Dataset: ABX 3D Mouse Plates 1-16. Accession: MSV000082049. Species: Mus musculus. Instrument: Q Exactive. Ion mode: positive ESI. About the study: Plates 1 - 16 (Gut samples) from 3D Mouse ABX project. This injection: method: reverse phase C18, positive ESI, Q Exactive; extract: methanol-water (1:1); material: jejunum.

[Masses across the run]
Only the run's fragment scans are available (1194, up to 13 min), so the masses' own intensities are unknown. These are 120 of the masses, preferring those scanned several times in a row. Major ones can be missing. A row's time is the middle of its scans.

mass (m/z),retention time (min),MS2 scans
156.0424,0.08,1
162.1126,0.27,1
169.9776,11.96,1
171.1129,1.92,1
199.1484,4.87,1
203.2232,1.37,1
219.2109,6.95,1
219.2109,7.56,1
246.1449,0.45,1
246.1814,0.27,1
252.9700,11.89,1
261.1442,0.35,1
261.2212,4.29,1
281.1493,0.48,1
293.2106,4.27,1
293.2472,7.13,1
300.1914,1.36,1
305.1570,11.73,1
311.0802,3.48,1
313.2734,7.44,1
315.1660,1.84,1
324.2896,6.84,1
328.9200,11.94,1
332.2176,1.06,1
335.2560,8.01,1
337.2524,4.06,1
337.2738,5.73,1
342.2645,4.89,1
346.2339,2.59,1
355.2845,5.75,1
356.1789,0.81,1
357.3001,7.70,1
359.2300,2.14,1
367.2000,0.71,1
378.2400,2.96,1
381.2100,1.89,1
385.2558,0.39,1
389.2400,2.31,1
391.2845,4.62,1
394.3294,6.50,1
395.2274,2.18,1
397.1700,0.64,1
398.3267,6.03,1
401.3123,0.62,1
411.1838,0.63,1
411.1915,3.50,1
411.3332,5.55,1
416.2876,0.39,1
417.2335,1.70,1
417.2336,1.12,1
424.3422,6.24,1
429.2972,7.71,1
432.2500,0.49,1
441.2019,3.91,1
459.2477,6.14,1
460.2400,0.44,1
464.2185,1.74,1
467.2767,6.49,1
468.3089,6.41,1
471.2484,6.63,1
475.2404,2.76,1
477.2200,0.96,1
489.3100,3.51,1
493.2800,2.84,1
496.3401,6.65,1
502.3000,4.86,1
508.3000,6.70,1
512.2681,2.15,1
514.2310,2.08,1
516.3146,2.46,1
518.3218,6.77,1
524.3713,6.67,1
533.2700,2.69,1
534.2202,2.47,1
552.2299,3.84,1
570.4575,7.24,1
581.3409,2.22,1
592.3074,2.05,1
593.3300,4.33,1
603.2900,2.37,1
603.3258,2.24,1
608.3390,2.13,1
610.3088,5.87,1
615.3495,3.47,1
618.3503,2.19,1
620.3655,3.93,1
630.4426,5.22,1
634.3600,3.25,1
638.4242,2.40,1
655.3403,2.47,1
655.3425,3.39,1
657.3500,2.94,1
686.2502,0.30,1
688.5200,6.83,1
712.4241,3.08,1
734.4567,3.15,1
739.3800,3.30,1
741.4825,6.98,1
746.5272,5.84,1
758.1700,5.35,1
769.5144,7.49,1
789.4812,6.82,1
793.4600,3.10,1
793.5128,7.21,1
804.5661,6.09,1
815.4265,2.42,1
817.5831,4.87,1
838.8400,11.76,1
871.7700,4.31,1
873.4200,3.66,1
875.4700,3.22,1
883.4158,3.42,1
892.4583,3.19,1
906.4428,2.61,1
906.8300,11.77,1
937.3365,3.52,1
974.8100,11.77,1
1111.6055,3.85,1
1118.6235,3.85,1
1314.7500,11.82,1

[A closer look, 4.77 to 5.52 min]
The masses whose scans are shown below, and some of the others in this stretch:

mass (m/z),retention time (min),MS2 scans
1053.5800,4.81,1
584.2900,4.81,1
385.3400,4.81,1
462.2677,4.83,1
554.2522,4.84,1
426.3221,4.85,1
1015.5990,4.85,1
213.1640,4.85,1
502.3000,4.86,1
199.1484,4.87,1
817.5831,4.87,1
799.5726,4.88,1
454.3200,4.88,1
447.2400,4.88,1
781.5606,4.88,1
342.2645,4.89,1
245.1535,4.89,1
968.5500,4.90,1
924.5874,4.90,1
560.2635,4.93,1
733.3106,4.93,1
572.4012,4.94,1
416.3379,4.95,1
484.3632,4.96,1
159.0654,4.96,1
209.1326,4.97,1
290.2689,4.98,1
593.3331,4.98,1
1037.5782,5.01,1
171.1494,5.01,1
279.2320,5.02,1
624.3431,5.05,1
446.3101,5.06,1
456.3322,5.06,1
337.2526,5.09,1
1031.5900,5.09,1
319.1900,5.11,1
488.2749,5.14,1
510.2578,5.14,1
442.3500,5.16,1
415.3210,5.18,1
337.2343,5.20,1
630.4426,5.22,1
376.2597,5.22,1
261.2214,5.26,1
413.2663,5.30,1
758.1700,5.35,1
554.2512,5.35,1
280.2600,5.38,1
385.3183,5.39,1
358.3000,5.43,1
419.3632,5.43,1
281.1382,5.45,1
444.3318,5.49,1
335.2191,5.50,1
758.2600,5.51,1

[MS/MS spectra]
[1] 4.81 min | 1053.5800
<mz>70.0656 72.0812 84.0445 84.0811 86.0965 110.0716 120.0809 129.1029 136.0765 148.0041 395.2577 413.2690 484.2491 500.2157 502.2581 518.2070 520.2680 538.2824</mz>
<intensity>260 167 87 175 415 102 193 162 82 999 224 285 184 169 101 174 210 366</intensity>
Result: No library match. No confident formula. By mass alone: 136.0765 C8H10NO+, 120.0809 C8H10N+, 110.0716 C5H8N3+, 86.0965 C5H12N+, 84.0811 C5H10N+, 84.0445 C4H6NO+, 72.0812 C4H10N+, 70.0656 C4H8N+. Often a marker: 120.0809 (phenylalanine immonium), 86.0965 (leucine or isoleucine immonium), 84.0811 (lysine or pipecolate immonium); isomers are possible.

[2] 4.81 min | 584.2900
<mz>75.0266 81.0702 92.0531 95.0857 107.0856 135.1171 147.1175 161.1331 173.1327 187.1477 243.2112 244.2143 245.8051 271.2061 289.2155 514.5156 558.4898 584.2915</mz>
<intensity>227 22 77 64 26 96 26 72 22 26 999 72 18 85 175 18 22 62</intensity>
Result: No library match. No confident formula. By mass alone: 161.1331 C12H17+, 135.1171 C10H15+, 95.0857 C7H11+.

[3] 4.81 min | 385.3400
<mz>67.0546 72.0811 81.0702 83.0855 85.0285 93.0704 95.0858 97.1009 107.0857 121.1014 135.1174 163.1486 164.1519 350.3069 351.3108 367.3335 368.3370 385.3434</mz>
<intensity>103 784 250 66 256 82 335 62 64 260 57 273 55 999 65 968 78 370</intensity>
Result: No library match. No confident formula. By mass alone: 163.1486 C12H19+, 135.1174 C10H15+, 121.1014 C9H13+, 107.0857 C8H11+, 97.1009 C7H13+, 95.0858 C7H11+, 93.0704 C7H9+, 85.0285 C4H5O2+, 83.0855 C6H11+, 81.0702 C6H9+, 72.0811 C4H10N+, 67.0546 C5H7+.

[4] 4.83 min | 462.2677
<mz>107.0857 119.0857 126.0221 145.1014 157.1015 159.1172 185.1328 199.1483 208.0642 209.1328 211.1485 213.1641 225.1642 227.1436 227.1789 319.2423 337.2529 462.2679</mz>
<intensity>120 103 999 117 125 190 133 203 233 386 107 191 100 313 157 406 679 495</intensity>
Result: Best ion formula, uncertain: C26H40NO4S+.
Assigned peaks:
  462.2679 precursor
  337.2529 C24H33O+
  319.2423 C24H31+
  227.1789 C17H23+
  227.1436 C16H19O+
  225.1642 C17H21+
  213.1641 C16H21+
  211.1485 C16H19+
  209.1328 C16H17+
  208.0642 C7H14NO4S+
  199.1483 C15H19+
  185.1328 C14H17+
  159.1172 C12H15+
  157.1015 C12H13+
  145.1014 C11H13+
  126.0221 C2H8NO3S+
  119.0857 C9H11+
  107.0857 C8H11+

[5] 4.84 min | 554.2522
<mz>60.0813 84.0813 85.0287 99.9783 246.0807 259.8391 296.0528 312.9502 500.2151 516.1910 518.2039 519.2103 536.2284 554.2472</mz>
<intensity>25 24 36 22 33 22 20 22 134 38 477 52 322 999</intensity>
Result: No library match. No confident formula. By mass alone: 85.0287 C4H5O2+, 84.0813 C5H10N+, 60.0813 C3H10N+.

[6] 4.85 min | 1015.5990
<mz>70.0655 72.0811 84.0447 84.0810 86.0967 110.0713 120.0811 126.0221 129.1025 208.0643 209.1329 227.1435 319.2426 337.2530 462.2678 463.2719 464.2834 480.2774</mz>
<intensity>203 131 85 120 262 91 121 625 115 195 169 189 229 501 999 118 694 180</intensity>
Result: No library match. No confident formula. By mass alone: 120.0811 C8H10N+, 110.0713 C5H8N3+, 86.0967 C5H12N+, 84.0810 C5H10N+, 84.0447 C4H6NO+, 72.0811 C4H10N+, 70.0655 C4H8N+. Often a marker: 86.0967 (leucine or isoleucine immonium), 70.0655 (proline immonium); isomers are possible.

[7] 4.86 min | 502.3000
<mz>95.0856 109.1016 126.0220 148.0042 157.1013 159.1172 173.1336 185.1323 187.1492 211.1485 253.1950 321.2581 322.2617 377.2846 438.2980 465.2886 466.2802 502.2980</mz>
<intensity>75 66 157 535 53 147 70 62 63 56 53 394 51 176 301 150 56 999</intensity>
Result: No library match. No confident formula. Precursor loses 2 H2O to 466.2802. By mass alone: 159.1172 C12H15+, 157.1013 C12H13+, 109.1016 C8H13+, 95.0856 C7H11+.

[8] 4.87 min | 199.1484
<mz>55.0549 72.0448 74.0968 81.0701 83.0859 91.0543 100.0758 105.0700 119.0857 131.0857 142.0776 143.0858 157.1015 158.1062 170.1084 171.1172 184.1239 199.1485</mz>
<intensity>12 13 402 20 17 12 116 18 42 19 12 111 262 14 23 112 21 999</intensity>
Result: Composition C15H19+; not identified further.
Assigned peaks:
  199.1485 precursor
  171.1172 C13H15+ loss of C2H4
  157.1015 C12H13+ loss of C3H6
  143.0858 C11H11+ loss of C4H8
  131.0857 C10H11+ loss of C5H8
  119.0857 C9H11+ loss of C6H8
  105.0700 C8H9+ loss of C7H10
  83.0859 C6H11+
  81.0701 C6H9+

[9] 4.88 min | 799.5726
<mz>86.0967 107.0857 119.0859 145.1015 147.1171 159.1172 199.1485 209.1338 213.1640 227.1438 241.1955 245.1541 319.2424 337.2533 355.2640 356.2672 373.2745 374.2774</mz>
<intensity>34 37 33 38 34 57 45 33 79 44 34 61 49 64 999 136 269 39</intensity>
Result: Best ion formula, uncertain: C48H79O9+. Another ion of the same compound would help confirm this.
Assigned peaks:
  373.2745 C24H37O3+
  355.2640 C24H35O2+
  337.2533 C24H33O+
  319.2424 C24H31+
  245.1541 C16H21O2+
  227.1438 C16H19O+
  213.1640 C16H21+
  199.1485 C15H19+
  159.1172 C12H15+

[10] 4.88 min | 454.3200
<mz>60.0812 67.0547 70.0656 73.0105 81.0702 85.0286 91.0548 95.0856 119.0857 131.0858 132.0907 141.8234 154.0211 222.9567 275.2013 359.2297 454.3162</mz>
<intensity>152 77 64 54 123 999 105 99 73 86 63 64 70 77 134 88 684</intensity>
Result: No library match. No confident formula. By mass alone: 131.0858 C10H11+, 119.0857 C9H11+, 95.0856 C7H11+, 91.0548 C7H7+, 85.0286 C4H5O2+, 81.0702 C6H9+, 70.0656 C4H8N+, 67.0547 C5H7+, 60.0812 C3H10N+. Often a marker: 85.0286 (the acylcarnitine marker); isomers are possible.

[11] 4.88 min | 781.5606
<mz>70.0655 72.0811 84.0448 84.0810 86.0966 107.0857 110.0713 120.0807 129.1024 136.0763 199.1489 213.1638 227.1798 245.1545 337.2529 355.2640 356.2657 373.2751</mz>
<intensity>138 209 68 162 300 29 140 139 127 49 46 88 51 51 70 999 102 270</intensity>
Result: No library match. No confident formula. By mass alone: 120.0807 C8H10N+, 110.0713 C5H8N3+, 86.0966 C5H12N+, 84.0810 C5H10N+, 84.0448 C4H6NO+, 72.0811 C4H10N+, 70.0655 C4H8N+. Often a marker: 86.0966 (leucine or isoleucine immonium), 84.0810 (lysine or pipecolate immonium); isomers are possible.

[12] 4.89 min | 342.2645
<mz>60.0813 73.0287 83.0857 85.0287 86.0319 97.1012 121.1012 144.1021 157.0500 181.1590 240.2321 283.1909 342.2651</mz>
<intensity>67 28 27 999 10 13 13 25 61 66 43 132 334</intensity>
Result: Fragments are those of a acylcarnitine. Mass fits CAR 12:1, C19H35NO4, as [M+H]+.
Assigned peaks:
  342.2651 precursor
  283.1909 C16H27O4+ loss of C3H9N
  240.2321 C15H30NO+
  181.1590 C12H21O+
  157.0500 C7H9O4+
  85.0287 C4H5O2+
  60.0813 C3H10N+

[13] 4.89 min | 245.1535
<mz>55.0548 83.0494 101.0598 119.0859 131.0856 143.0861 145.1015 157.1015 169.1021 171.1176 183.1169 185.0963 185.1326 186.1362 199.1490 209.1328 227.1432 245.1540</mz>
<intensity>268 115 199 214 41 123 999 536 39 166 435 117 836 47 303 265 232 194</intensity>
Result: Composition C16H21O2+; not identified further.
Assigned peaks:
  245.1540 precursor
  227.1432 C16H19O+ loss of H2O
  209.1328 C16H17+ loss of 2 H2O
  199.1490 C15H19+ loss of CH2O2
  185.1326 C14H17+ loss of C2H4O2
  185.0963 C13H13O+ loss of C3H8O
  183.1169 C14H15+ loss of C2H6O2
  171.1176 C13H15+ loss of C3H6O2
  157.1015 C12H13+ loss of C4H8O2
  145.1015 C11H13+
  143.0861 C11H11+
  131.0856 C10H11+
  119.0859 C9H11+
  101.0598 C5H9O2+
  83.0494 C5H7O+
  55.0548 C4H7+

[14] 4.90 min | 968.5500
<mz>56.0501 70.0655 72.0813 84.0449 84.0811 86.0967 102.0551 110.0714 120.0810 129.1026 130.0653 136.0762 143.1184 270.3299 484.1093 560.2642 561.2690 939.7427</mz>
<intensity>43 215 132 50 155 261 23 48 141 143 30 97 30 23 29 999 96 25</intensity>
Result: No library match. No confident formula. By mass alone: 136.0762 C8H10NO+, 120.0810 C8H10N+, 86.0967 C5H12N+, 84.0811 C5H10N+, 84.0449 C4H6NO+, 72.0813 C4H10N+, 70.0655 C4H8N+. Often a marker: 86.0967 (leucine or isoleucine immonium), 84.0811 (lysine or pipecolate immonium), 70.0655 (proline immonium); isomers are possible.

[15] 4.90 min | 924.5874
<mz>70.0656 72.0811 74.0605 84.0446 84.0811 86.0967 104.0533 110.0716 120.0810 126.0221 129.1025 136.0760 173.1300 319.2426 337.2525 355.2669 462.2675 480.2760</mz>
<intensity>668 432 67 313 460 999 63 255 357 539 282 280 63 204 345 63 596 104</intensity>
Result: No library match. No confident formula. By mass alone: 136.0760 C8H10NO+, 120.0810 C8H10N+, 110.0716 C5H8N3+, 86.0967 C5H12N+, 84.0811 C5H10N+, 84.0446 C4H6NO+, 74.0605 C3H8NO+, 72.0811 C4H10N+, 70.0656 C4H8N+. Often a marker: 136.0760 (tyrosine immonium), 120.0810 (phenylalanine immonium), 110.0716 (histidine immonium); isomers are possible.

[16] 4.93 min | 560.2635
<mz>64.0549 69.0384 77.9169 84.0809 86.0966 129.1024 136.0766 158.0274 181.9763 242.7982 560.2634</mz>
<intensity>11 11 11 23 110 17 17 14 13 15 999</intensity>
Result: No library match. No confident formula. By mass alone: 86.0966 C5H12N+, 84.0809 C5H10N+. Often a marker: 86.0966 (leucine or isoleucine immonium), 84.0809 (lysine or pipecolate immonium); isomers are possible.

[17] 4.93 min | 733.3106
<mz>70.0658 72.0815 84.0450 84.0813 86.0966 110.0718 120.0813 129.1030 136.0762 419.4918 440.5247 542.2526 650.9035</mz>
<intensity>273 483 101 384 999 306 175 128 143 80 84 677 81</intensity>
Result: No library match. No confident formula. By mass alone: 136.0762 C8H10NO+, 120.0813 C8H10N+, 86.0966 C5H12N+, 84.0813 C5H10N+, 84.0450 C4H6NO+, 72.0815 C4H10N+, 70.0658 C4H8N+. Often a marker: 120.0813 (phenylalanine immonium), 86.0966 (leucine or isoleucine immonium), 84.0813 (lysine or pipecolate immonium); isomers are possible.

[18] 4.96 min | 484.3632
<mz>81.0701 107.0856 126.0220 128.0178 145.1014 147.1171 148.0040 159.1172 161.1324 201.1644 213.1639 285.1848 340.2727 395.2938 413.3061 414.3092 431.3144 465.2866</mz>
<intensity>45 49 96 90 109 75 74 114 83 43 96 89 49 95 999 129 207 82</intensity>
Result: Ion C27H50NO6+, likely [M+NH4]+ of C27H46O6; structure open. Class: Steroids and steroid derivatives.
Structure candidates for C27H46O6 [M+NH4]+, most likely first:
  CC(CCC(O)C(C)C(=O)O)C1CCC2C3C(O)CC4CC(O)CCC4(C)C3CC(O)C12C, p=0.09
  CC(CCCC(CO)C(=O)O)C1CCC2C3C(O)CC4CC(O)CCC4(C)C3CC(O)C12C, p=0.08
  CC(CCCC(C)C1CCC2C3C(O)CC4CC(O)CC(O)C4(C)C3CC(O)C12C)C(=O)O, p=0.03
  something else, p=0.80
Assigned peaks:
  431.3144 C27H43O4+ loss of 2 H2O + NH3
  413.3061 C27H41O3+
  395.2938 C27H39O2+
  213.1639 C16H21+
  201.1644 C15H21+
  161.1324 C12H17+
  159.1172 C12H15+
  147.1171 C11H15+
  145.1014 C11H13+
  107.0856 C8H11+
  81.0701 C6H9+

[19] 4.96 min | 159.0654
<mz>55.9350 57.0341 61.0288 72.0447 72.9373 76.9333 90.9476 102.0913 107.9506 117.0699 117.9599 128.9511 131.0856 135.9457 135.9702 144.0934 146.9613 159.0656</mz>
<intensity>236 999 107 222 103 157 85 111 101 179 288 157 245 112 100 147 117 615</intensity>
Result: Ion C7H11O4+, likely [M+H]+ of C7H10O4; structure open.

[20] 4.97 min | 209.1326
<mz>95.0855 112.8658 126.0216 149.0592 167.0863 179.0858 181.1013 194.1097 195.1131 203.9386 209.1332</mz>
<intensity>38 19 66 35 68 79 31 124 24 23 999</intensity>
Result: Best ion formula, uncertain: C16H17+.
Assigned peaks:
  209.1332 precursor
  194.1097 C15H14+•
  181.1013 C14H13+ loss of C2H4
  179.0858 C14H11+ loss of C2H6
  167.0863 C13H11+ loss of C3H6
  95.0855 C7H11+

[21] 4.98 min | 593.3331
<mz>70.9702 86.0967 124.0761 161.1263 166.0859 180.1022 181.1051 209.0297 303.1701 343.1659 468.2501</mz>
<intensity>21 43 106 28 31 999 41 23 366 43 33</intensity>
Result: Tentatively Urobilinogen, CCC1=C(C)C(Cc2[nH]c(Cc3[nH]c(CC4NC(=O)C(C)=C4CC)c(C)c3CCC(=O)O)c(CCC(=O)O)c2C)NC1=O (C33H44N4O6, [M+H]+). Class: Tetrapyrroles and derivatives.
Structure candidates for C33H44N4O6 [M+H]+, most likely first:
  Urobilinogen, CCC1=C(C)C(Cc2[nH]c(Cc3[nH]c(CC4NC(=O)C(C)=C4CC)c(C)c3CCC(=O)O)c(CCC(=O)O)c2C)NC1=O, p=0.69
  CCC1=C(C)C(Cc2[nH]c(Cc3[nH]c(CC4NC(=O)C(CC)=C4C)c(C)c3CCC(=O)O)c(CCC(=O)O)c2C)NC1=O, p=0.06
  something else, p=0.25
Assigned peaks:
  343.1659 C19H23N2O4+
  303.1701 C17H23N2O3+
  180.1022 C10H14NO2+
  124.0761 C7H10NO+
  86.0967 C5H12N+

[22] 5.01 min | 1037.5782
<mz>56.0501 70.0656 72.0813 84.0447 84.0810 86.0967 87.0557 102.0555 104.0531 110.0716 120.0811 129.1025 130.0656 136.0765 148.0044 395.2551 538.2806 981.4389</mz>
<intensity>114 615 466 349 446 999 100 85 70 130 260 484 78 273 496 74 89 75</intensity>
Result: Best ion formula, uncertain: C48H79N10O15+. The selected precursor is its M+2 isotope peak.

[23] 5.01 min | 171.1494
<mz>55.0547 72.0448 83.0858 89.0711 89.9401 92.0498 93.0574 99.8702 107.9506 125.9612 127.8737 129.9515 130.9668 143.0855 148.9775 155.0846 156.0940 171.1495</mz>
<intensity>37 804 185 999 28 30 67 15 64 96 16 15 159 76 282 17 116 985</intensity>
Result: Tentatively 3-Cyclohexyl-1,1-dimethylurea, CN(C)C(=O)NC1CCCCC1 (C9H18N2O, [M+H]+).
Structure candidates for C9H18N2O [M+H]+, most likely first:
  3-Cyclohexyl-1,1-dimethylurea, CN(C)C(=O)NC1CCCCC1, p=0.55
  something else, p=0.45
Assigned peaks:
  171.1495 precursor
  89.0711 C3H9N2O+ loss of C6H10
  83.0858 C6H11+ loss of C3H8N2O
  72.0448 C3H6NO+ loss of C6H13N

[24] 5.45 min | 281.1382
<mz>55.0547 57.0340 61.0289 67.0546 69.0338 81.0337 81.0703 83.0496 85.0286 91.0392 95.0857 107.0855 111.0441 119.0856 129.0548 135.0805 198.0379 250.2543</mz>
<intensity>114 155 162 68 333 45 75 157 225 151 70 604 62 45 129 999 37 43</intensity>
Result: Composition C15H21O5+; not identified further.
Structure candidates for C15H22O6 [M+H-H2O]+, most likely first:
  Cc1ccc(C2OC(CO)C(O)C(C(O)CO)O2)cc1C, p=0.27
  Cc1ccc(C2OCC(O)C(C(O)C(O)CO)O2)cc1C, p=0.09
  Cc1ccc(C2OCC(O)C(C(O)C(O)CO)O2)c(C)c1, p=0.07
  something else, p=0.57
Assigned peaks:
  135.0805 C9H11O+
  129.0548 C6H9O3+
  119.0856 C9H11+
  111.0441 C6H7O2+
  107.0855 C8H11+
  95.0857 C7H11+
  91.0392 C3H7O3+
  85.0286 C4H5O2+
  83.0496 C5H7O+
  81.0703 C6H9+
  81.0337 C5H5O+
  69.0338 C4H5O+
  67.0546 C5H7+
  61.0289 C2H5O2+
  57.0340 C3H5O+
  55.0547 C4H7+

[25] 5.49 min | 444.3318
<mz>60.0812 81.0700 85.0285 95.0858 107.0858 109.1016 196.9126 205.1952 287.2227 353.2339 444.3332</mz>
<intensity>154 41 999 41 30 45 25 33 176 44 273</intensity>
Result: [M+H]+ of CAR 17:1;O2, C24H45NO6 (rule-based lipid annotation).
Assigned peaks:
  444.3332 precursor
  287.2227 C16H31O4+
  109.1016 C8H13+
  95.0858 C7H11+
  85.0285 C4H5O2+
  81.0700 C6H9+
  60.0812 C3H10N+

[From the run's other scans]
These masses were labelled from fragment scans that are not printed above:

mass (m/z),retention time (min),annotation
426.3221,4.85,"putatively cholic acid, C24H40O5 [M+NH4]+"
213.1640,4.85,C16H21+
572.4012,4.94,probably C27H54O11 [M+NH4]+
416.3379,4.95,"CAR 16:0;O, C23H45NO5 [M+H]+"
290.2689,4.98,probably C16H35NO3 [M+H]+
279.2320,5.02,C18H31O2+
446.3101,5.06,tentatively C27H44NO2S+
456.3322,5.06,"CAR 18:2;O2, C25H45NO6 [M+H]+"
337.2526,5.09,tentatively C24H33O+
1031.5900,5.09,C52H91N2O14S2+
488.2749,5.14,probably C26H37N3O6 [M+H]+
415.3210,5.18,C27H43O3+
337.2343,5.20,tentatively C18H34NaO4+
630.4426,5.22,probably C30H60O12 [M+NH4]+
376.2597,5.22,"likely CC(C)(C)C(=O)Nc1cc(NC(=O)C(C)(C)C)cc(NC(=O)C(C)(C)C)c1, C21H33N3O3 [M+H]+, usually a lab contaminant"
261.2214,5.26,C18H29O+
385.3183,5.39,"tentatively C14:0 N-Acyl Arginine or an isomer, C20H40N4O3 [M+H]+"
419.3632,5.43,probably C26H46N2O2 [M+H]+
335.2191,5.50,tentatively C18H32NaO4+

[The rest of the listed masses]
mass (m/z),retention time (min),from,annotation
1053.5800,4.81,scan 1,no label
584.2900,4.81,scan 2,no label
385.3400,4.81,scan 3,no label
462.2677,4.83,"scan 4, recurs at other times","tentatively C26H40NO4S+ (perhaps background, or a peak's tail)"
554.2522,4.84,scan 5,no label
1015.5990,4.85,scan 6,no label
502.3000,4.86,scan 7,no label
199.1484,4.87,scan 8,C15H19+
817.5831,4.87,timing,probably [2M+H]+ of the molecule that gives 426.3221 (putatively cholic acid)
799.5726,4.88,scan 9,tentatively C48H79O9+
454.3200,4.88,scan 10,no label
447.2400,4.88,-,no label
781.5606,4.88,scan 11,no label
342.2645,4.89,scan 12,"CAR 12:1, C19H35NO4 [M+H]+"
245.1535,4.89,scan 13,C16H21O2+
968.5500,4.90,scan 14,no label
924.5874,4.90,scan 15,no label
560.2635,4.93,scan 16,no label
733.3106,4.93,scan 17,no label
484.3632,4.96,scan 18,probably C27H46O6 [M+NH4]+
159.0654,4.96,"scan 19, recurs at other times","probably C7H10O4 [M+H]+ (perhaps background, or a peak's tail)"
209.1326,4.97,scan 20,tentatively C16H17+
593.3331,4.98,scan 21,"tentatively Urobilinogen, C33H44N4O6 [M+H]+"
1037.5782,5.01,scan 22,perhaps an isotope peak of C48H79N10O15+
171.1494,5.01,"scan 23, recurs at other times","tentatively 3-Cyclohexyl-1,1-dimethylurea, C9H18N2O [M+H]+ (perhaps background, or a peak's tail)"
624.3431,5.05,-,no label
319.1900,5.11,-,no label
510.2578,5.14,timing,probably [M+Na]+ of the molecule that gives 488.2749 (C26H37N3O6)
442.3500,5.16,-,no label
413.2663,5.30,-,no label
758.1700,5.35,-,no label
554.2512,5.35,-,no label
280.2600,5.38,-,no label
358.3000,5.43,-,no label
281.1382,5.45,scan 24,C15H21O5+
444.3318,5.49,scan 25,"CAR 17:1;O2, C24H45NO6 [M+H]+"
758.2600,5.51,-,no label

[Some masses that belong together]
- At 4.85 min, 2 masses probably come from one molecule, putatively cholic acid (C24H40O5): 426.3221 [M+NH4]+ and 817.5831 [2M+H]+.
- At 5.14 min, 2 masses probably come from one molecule, C26H37N3O6: 488.2749 [M+H]+ and 510.2578 [M+Na]+.